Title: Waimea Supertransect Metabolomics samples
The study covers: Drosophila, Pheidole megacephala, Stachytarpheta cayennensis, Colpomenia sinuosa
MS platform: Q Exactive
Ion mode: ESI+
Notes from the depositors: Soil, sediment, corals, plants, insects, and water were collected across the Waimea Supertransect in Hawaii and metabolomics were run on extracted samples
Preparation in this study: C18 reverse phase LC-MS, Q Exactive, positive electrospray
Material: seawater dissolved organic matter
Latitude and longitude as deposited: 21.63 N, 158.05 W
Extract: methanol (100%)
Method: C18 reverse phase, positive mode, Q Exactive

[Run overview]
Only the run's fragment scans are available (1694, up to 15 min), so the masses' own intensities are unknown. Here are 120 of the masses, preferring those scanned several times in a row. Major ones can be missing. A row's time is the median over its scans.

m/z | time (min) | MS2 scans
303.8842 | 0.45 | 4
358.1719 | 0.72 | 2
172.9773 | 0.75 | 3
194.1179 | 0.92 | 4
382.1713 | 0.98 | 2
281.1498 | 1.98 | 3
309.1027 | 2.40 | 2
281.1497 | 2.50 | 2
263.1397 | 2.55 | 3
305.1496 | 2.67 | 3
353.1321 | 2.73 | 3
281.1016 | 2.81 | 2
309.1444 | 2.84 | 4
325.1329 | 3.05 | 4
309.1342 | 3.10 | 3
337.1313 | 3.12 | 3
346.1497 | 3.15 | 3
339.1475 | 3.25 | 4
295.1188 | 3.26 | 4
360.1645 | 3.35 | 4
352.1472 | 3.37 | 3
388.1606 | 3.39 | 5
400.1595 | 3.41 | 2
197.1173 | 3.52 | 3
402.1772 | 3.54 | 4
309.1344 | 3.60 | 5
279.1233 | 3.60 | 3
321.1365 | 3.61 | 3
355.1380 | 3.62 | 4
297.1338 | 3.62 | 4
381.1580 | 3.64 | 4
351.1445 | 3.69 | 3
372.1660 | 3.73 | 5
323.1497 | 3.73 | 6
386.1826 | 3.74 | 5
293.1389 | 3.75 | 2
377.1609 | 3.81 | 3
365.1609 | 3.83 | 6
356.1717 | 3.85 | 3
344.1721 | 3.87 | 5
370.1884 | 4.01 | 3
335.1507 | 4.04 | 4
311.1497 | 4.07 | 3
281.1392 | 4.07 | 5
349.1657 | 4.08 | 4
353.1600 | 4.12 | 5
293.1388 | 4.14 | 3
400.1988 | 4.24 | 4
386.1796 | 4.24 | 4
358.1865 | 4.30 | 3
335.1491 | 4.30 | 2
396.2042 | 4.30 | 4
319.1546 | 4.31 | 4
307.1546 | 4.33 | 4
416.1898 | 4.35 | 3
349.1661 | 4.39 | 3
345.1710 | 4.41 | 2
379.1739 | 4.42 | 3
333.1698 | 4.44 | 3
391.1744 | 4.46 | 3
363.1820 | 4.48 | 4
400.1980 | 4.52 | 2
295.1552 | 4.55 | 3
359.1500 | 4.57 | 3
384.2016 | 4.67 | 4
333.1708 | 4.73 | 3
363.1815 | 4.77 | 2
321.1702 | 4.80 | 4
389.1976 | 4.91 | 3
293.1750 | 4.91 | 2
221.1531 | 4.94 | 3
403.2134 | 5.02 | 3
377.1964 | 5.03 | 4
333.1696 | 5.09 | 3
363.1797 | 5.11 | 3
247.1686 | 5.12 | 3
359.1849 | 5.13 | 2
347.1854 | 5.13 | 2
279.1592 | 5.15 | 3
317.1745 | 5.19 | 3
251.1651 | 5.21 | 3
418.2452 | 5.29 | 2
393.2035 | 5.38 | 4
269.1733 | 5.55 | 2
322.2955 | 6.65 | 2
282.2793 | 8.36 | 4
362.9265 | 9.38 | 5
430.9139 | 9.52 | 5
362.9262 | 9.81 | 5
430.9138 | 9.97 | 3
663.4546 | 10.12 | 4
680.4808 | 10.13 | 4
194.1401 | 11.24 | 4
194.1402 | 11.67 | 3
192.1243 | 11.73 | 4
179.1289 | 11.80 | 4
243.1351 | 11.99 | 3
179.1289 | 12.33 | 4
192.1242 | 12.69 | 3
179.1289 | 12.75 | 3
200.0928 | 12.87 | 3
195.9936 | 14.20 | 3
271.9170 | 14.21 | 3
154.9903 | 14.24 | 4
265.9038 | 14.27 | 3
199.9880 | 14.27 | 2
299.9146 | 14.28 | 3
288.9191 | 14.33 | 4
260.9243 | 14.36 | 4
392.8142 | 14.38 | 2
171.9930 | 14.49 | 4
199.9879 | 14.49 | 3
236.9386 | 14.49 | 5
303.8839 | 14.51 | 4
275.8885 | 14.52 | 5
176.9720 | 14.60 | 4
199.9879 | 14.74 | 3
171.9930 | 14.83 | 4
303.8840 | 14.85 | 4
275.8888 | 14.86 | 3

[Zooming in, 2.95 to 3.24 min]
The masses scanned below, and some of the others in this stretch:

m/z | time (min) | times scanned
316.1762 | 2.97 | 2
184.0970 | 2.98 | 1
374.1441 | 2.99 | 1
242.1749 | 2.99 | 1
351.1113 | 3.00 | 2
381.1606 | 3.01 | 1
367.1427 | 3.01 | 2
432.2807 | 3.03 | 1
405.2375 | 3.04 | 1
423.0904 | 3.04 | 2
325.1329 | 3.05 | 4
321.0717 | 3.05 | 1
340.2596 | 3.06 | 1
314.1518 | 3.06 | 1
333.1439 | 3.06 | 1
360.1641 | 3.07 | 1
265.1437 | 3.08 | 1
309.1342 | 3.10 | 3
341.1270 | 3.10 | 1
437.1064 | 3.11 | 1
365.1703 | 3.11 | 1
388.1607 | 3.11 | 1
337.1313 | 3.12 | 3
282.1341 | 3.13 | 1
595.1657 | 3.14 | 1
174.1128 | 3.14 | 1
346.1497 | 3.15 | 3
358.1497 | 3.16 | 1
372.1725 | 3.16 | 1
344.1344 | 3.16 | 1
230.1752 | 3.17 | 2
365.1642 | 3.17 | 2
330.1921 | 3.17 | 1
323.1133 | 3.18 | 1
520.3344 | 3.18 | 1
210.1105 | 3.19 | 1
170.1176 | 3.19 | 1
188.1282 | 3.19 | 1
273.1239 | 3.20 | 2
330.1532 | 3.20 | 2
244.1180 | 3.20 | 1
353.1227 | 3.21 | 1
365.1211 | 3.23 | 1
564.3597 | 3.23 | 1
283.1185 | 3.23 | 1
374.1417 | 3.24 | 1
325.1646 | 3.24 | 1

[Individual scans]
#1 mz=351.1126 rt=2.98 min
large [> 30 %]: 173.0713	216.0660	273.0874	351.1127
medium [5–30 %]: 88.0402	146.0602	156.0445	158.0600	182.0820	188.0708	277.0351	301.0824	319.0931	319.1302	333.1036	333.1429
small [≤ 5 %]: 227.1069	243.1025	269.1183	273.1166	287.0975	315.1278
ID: Reads as calcium adduct ion (CaC14H21N3O5+). Estimated probability 0.55.

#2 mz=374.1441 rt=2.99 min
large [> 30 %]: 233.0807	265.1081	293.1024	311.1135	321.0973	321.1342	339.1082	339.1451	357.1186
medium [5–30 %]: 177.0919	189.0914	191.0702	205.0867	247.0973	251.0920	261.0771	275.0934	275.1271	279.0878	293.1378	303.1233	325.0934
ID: Likely formula C16H20O9 ([M+NH4]+, ion C16H24NO9+). Estimated probability 0.96.
Annotated peaks: m/z 177.0919 C11H13O2+ loss of C5H11NO7; m/z 189.0914 C12H13O2+ loss of C4H11NO7; m/z 191.0702 C11H11O3+ loss of C5H13NO6; m/z 205.0867 C12H13O3+ loss of C4H11NO6; m/z 233.0807 C13H13O4+; m/z 247.0973 C14H15O4+; m/z 251.0920 C13H15O5+ loss of C3H9NO4; m/z 261.0771 C14H13O5+; m/z 265.1081 C14H17O5+ loss of C2H7NO4; m/z 275.0934 C15H15O5+; m/z 279.0878 C14H15O6+; m/z 293.1024 C15H17O6+; m/z 311.1135 C15H19O7+ loss of CH5NO2; m/z 321.0973 C16H17O7+ loss of 2 H2O + NH3; m/z 325.0934 C15H17O8+; m/z 339.1082 C16H19O8+ loss of H2O + NH3; m/z 357.1186 C16H21O9+ loss of NH3

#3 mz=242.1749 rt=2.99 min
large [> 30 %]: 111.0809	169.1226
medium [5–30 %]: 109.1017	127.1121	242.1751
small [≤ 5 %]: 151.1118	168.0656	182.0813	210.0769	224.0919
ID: Ion formula probably C13H24NO3+. Estimated probability 0.80.
Annotated peaks: m/z 109.1017 C8H13+ loss of C5H11NO3; m/z 111.0809 C7H11O+ loss of C6H13NO2; m/z 127.1121 C8H15O+ loss of C5H9NO2; m/z 169.1226 C10H17O2+ loss of C3H7NO; m/z 242.1751 C13H24NO3+ precursor

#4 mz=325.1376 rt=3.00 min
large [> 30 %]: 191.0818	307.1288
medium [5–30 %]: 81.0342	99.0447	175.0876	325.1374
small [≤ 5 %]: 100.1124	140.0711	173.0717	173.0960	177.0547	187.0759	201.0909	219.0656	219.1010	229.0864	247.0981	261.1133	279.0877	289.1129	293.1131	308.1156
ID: Reads as calcium adduct ion (CaC10H27N3O4S+). Estimated probability 0.59.

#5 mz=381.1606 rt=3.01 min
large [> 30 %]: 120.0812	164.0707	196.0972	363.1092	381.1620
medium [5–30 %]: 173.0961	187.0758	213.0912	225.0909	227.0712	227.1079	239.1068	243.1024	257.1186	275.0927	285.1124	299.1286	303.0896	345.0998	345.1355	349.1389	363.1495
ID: Reads as calcium adduct ion (CaC13H31N3O5S+). A better scan would help confirm this. Estimated probability 0.64.

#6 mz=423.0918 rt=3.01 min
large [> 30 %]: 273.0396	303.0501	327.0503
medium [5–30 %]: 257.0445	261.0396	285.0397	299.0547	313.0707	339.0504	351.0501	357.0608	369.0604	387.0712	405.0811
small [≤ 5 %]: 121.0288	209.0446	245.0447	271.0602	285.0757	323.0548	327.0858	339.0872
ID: Neutral formula C19H18O11 ([M+H]+); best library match Mangiferin, SMILES C1(CO)OC(c2c(O)cc3oc4cc(O)c(O)cc4c(=O)c3c2O)C(O)C(O)C1O. The spectrum does not separate it from 2-C-beta-Glucofuranosylmangiferin (O=c1c2cc(O)c(O)cc2oc2cc(O)c(C3OC(C(O)CO)C(O)C3O)c(O)c12).
Annotated peaks: m/z 257.0445 C14H9O5+ loss of C5H10O6; m/z 261.0396 C13H9O6+ loss of C6H10O5; m/z 271.0602 C15H11O5+ loss of C4H8O6; m/z 273.0396 C14H9O6+ loss of C5H10O5; m/z 285.0397 C15H9O6+ loss of C4H10O5; m/z 299.0547 C16H11O6+ loss of C3H8O5; m/z 303.0501 C15H11O7+ loss of C4H8O4; m/z 313.0707 C17H13O6+ loss of C2H6O5; m/z 323.0548 C18H11O6+; m/z 327.0503 C17H11O7+; m/z 339.0504 C18H11O7+; m/z 351.0501 C19H11O7+; m/z 357.0608 C18H13O8+; m/z 369.0604 C19H13O8+ loss of 3 H2O; m/z 387.0712 C19H15O9+ loss of 2 H2O; m/z 405.0811 C19H17O10+ loss of H2O

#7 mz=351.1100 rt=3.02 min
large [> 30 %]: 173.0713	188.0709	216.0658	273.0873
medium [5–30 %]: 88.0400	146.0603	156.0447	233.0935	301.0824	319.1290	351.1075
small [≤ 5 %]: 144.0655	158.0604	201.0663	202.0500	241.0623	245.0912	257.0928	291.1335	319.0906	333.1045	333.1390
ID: Reads as calcium adduct ion (CaC14H21N3O5+). Estimated probability 0.55.

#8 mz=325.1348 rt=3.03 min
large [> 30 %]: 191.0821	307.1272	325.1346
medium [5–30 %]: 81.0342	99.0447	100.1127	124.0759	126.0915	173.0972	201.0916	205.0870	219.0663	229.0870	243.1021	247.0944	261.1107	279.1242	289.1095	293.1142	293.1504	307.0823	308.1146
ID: Reads as calcium adduct ion (CaC10H27N3O4S+). Estimated probability 0.59.

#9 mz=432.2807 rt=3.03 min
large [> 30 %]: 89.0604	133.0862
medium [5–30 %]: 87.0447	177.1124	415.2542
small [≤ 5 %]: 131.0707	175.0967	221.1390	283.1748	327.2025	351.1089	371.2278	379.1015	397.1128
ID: Likely Nonaethylene glycol, OCCOCCOCCOCCOCCOCCOCCOCCOCCO (C18H38O10, [M+NH4]+). Estimated probability 0.88. Likely class: Organooxygen compounds.
Chance of each structure for C18H38O10 [M+NH4]+: Nonaethylene glycol, OCCOCCOCCOCCOCCOCCOCCOCCOCCO: 88%; something else: 12%
Annotated peaks: m/z 87.0447 C4H7O2+; m/z 89.0604 C4H9O2+ from *CCOCCO; m/z 133.0862 C6H13O3+ from *CCOCCOCCO; m/z 177.1124 C8H17O4+ from *CCOCCOCCOCCO; m/z 415.2542 C18H39O10+ loss of NH3

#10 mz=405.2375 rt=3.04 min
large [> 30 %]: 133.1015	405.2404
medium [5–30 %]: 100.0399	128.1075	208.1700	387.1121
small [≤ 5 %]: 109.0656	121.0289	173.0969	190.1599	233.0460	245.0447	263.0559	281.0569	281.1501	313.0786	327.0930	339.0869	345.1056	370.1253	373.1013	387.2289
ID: Low-mass fragments fit 133.1015 C10H13+, 109.0656 C7H9O+, 100.0399 C4H6NO2+. Tentative formulas, best first: C22H33N2O5+ 0.30. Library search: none.

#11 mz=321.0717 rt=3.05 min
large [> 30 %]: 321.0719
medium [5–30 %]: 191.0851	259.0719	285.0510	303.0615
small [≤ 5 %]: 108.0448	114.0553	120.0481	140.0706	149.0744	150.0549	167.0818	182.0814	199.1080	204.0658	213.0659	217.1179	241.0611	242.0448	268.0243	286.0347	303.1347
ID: Losses from the precursor: H2O to 303.0615, H2O + NH3 to 286.0347, 2 H2O to 285.0510. Low-mass fragments fit 114.0553 C5H8NO2+. No formula scored well. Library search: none.

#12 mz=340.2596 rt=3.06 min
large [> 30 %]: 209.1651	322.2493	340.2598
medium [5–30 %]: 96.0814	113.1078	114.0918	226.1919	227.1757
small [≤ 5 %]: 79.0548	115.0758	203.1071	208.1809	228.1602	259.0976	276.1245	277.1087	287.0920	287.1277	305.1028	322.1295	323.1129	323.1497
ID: Tentatively O=C1CCCCCNC(=O)CCCCCNC(=O)CCCCCN1 (C18H33N3O3, [M+H]+). Estimated probability 0.69.
Chance of each structure: O=C1CCCCCNC(=O)CCCCCNC(=O)CCCCCN1 as [M+H]+: 69%; 6-[6-(6-aminohexanoylamino)hexanoylamino]hexanoic acid, NCCCCCC(=O)NCCCCCC(=O)NCCCCCC(=O)O as [M+H-H2O]+: 3%; something else: 28%
Annotated peaks: m/z 96.0814 C6H10N+; m/z 113.1078 C6H13N2+; m/z 114.0918 C6H12NO+; m/z 209.1651 C12H21N2O+ loss of C6H13NO2; m/z 226.1919 C12H24N3O+ loss of C6H10O2; m/z 227.1757 C12H23N2O2+ loss of C6H11NO; m/z 322.2493 C18H32N3O2+ loss of H2O; m/z 340.2598 C18H34N3O3+ precursor

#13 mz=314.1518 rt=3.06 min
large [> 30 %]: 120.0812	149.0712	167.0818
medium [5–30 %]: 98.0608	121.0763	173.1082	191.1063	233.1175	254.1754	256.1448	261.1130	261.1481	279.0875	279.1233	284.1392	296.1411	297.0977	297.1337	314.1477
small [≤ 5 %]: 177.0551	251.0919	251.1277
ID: Tentative formulas, best first: C17H20N3O3+ 0.51. If right, neutral C17H19N3O3, [M+H]+. Under C17H20N3O3+: fragments: 296.1411 C17H18N3O2+, 284.1392 C16H18N3O2+, 256.1448 C15H18N3O+, 233.1175 C14H17O3+, 177.0551 C10H9O3+, 173.1082 C11H13N2+, 167.0818 C8H11N2O2+, 149.0712 C8H9N2O+, 121.0763 C7H9N2+, 120.0812 C8H10N+, 98.0608 C5H8NO+. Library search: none.

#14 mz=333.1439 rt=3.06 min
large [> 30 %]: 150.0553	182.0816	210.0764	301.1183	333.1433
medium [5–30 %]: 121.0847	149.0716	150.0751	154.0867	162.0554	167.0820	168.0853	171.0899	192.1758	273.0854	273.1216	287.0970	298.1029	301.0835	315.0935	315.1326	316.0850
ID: Losses from the precursor: CH4O to 301.1183. No formula scored well. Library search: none.

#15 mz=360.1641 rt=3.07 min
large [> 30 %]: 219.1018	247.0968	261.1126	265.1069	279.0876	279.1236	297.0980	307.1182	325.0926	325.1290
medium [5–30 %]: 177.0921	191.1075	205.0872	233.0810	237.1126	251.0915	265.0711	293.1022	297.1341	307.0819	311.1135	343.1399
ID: Likely formula C16H22O8 ([M+NH4]+, ion C16H26NO8+). Estimated probability 0.95.
Annotated peaks: m/z 177.0921 C11H13O2+ loss of C5H13NO6; m/z 191.1075 C12H15O2+ loss of C4H11NO6; m/z 219.1018 C13H15O3+; m/z 233.0810 C13H13O4+; m/z 237.1126 C13H17O4+ loss of C3H9NO4; m/z 247.0968 C14H15O4+; m/z 251.0915 C13H15O5+; m/z 261.1126 C15H17O4+; m/z 265.0711 C13H13O6+; m/z 265.1069 C14H17O5+; m/z 279.0876 C14H15O6+; m/z 279.1236 C15H19O5+; m/z 293.1022 C15H17O6+; m/z 297.0980 C14H17O7+; m/z 297.1341 C15H21O6+ loss of CH5NO2; m/z 307.1182 C16H19O6+ loss of 2 H2O + NH3; m/z 311.1135 C15H19O7+; m/z 325.1290 C16H21O7+ loss of H2O + NH3; m/z 343.1399 C16H23O8+ loss of NH3

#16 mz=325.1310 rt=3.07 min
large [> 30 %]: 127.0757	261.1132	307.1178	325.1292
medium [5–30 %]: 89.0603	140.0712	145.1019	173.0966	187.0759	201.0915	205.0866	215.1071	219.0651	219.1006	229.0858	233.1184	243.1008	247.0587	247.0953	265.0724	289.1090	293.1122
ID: Reads as calcium adduct ion (CaC13H26O5Na+). Estimated probability 0.60.

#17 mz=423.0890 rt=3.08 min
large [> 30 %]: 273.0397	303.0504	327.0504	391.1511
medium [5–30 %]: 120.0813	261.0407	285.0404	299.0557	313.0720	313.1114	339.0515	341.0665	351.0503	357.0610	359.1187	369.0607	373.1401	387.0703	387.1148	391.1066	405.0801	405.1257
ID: Losses from the precursor: H2O to 405.0801, 2 H2O to 387.0703. Low-mass fragments fit 120.0813 C8H10N+. No formula scored well. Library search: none.

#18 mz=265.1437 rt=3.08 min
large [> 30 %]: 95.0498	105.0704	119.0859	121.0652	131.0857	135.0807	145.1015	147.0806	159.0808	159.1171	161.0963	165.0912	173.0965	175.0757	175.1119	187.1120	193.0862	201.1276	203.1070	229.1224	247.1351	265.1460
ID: Composition C15H21O4+; not identified further. Estimated probability 1.00.
Annotated peaks: m/z 95.0498 C6H7O+ loss of C9H14O3; m/z 105.0704 C8H9+ loss of C7H12O4; m/z 119.0859 C9H11+ loss of C6H10O4; m/z 121.0652 C8H9O+ loss of C7H12O3; m/z 131.0857 C10H11+ loss of C5H10O4; m/z 135.0807 C9H11O+ loss of C6H10O3; m/z 145.1015 C11H13+ loss of C4H8O4; m/z 147.0806 C10H11O+ loss of C5H10O3; m/z 159.0808 C11H11O+ loss of C4H10O3; m/z 159.1171 C12H15+ loss of C3H6O4; m/z 161.0963 C11H13O+ loss of C4H8O3; m/z 165.0912 C10H13O2+ loss of C5H8O2; m/z 173.0965 C12H13O+ loss of C3H8O3; m/z 175.0757 C11H11O2+ loss of C4H10O2; m/z 175.1119 C12H15O+ loss of C3H6O3; m/z 187.1120 C13H15O+ loss of C2H6O3; m/z 193.0862 C11H13O3+ loss of C4H8O; m/z 201.1276 C14H17O+ loss of CH2O2 + H2O; m/z 203.1070 C13H15O2+ loss of C2H6O2; m/z 229.1224 C15H17O2+ loss of 2 H2O; m/z 247.1351 C15H19O3+ loss of H2O; m/z 265.1460 C15H21O4+ precursor

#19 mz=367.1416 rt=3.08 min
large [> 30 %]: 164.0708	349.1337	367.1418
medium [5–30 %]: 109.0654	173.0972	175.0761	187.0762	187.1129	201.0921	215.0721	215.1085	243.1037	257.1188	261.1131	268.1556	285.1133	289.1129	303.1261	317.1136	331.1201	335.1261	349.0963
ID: Losses from the precursor: H2O to 349.1337, CH2O2 + H2O to 303.1261. Low-mass fragments fit 109.0654 C7H9O+. No formula scored well. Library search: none.

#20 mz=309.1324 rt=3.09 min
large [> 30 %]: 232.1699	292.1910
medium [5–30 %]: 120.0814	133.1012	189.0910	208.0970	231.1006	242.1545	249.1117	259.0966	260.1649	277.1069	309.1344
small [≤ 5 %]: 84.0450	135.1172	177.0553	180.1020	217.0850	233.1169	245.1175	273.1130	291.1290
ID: Composition C16H21O6+; not identified further. A better scan would help confirm this. Much of the strong signal is not assigned to this ion.

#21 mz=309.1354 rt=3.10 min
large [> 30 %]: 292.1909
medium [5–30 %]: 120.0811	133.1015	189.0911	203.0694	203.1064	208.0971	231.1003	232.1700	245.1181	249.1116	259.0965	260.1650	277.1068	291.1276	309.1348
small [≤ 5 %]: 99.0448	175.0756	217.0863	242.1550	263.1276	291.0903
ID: Ion formula probably C16H21O6+. Much of the strong signal is not assigned to this ion.

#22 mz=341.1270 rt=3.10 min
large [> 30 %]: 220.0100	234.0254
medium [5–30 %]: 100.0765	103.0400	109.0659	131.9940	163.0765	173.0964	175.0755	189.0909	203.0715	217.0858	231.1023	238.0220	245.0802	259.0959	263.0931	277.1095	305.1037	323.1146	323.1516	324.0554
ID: Low-mass fragments fit 109.0659 C7H9O+, 103.0400 C4H7O3+, 100.0765 C5H10NO+. No formula scored well. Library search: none.

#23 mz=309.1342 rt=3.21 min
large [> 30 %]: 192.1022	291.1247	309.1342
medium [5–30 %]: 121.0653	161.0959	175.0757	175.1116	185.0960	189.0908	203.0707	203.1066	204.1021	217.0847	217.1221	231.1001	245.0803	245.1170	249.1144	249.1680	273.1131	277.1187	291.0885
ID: Likely formula C16H20O6 ([M+H]+, ion C16H21O6+). Estimated probability 0.92.
Chance of each structure for C16H20O6 [M+H]+: Cornexistin, CC=C1CC2=C(C(=O)OC2=O)C(CCC)C(O)C(=O)CC1O: 12%; something else: 88%
Annotated peaks: m/z 121.0653 C8H9O+ loss of C8H12O5; m/z 161.0959 C11H13O+ loss of C5H8O5; m/z 175.0757 C11H11O2+ loss of C5H10O4; m/z 175.1116 C12H15O+ loss of C4H6O5; m/z 185.0960 C13H13O+ loss of C3H8O5; m/z 189.0908 C12H13O2+ loss of C4H8O4; m/z 203.0707 C12H11O3+ loss of C4H10O3; m/z 203.1066 C13H15O2+ loss of C3H6O4; m/z 217.1221 C14H17O2+ loss of C2H4O4; m/z 245.1170 C15H17O3+ loss of CH2O2 + H2O; m/z 249.1144 C14H17O4+ loss of C2H4O2; m/z 273.1131 C16H17O4+ loss of 2 H2O; m/z 291.1247 C16H19O5+ loss of H2O; m/z 309.1342 C16H21O6+ precursor

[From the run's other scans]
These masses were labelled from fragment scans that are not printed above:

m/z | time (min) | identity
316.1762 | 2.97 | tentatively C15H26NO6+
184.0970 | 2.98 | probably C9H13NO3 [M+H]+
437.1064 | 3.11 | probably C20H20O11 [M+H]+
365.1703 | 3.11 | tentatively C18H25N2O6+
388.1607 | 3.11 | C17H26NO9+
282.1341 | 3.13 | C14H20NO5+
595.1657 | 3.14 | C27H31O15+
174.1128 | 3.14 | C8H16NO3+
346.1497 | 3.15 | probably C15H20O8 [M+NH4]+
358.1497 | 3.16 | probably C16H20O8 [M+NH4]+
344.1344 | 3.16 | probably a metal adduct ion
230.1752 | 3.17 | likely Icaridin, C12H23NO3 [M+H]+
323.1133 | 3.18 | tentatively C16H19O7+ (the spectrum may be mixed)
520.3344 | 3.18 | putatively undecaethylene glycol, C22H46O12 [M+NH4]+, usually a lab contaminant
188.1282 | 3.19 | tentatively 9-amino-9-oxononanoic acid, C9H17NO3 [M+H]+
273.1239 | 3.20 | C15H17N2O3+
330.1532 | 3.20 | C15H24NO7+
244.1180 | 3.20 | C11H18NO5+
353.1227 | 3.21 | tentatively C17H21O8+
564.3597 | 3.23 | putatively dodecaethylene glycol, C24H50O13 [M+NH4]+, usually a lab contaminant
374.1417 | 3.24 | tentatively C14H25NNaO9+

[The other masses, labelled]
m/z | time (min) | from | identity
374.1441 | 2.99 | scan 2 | probably C16H20O9 [M+NH4]+
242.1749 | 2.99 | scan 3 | tentatively C13H24NO3+
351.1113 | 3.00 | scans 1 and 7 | probably a calcium adduct ion
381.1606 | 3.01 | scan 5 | probably a calcium adduct ion
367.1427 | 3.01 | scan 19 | unlabelled
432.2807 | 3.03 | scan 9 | likely Nonaethylene glycol, C18H38O10 [M+NH4]+, usually a lab contaminant
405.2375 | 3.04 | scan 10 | unlabelled
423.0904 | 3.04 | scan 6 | putatively Mangiferin or an isomer, C19H18O11 [M+H]+
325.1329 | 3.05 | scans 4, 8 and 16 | probably a calcium adduct ion
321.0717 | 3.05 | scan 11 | unlabelled
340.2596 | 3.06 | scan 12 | tentatively O=C1CCCCCNC(=O)CCCCCNC(=O)CCCCCN1, C18H33N3O3 [M+H]+, usually a lab contaminant
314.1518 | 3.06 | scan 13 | unlabelled
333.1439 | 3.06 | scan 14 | unlabelled
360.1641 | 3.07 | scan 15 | probably C16H22O8 [M+NH4]+
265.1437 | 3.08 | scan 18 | C15H21O4+
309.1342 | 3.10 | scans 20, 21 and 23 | probably C16H20O6 [M+H]+
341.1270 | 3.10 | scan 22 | unlabelled
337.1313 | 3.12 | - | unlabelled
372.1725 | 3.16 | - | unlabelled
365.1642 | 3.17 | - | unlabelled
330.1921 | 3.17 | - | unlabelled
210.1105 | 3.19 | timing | probably [M+Na]+ of the molecule that gives 188.1282 (tentatively 9-amino-9-oxononanoic acid)
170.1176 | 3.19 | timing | probably [M+H-H2O]+ of the molecule that gives 188.1282 (tentatively 9-amino-9-oxononanoic acid)
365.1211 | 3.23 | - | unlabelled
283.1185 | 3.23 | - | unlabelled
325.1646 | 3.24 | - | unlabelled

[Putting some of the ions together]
- At 3.19 min, 3 masses probably come from one molecule, tentatively 9-amino-9-oxononanoic acid (C9H17NO3): 188.1282 [M+H]+, 210.1105 [M+Na]+ and 170.1176 [M+H-H2O]+.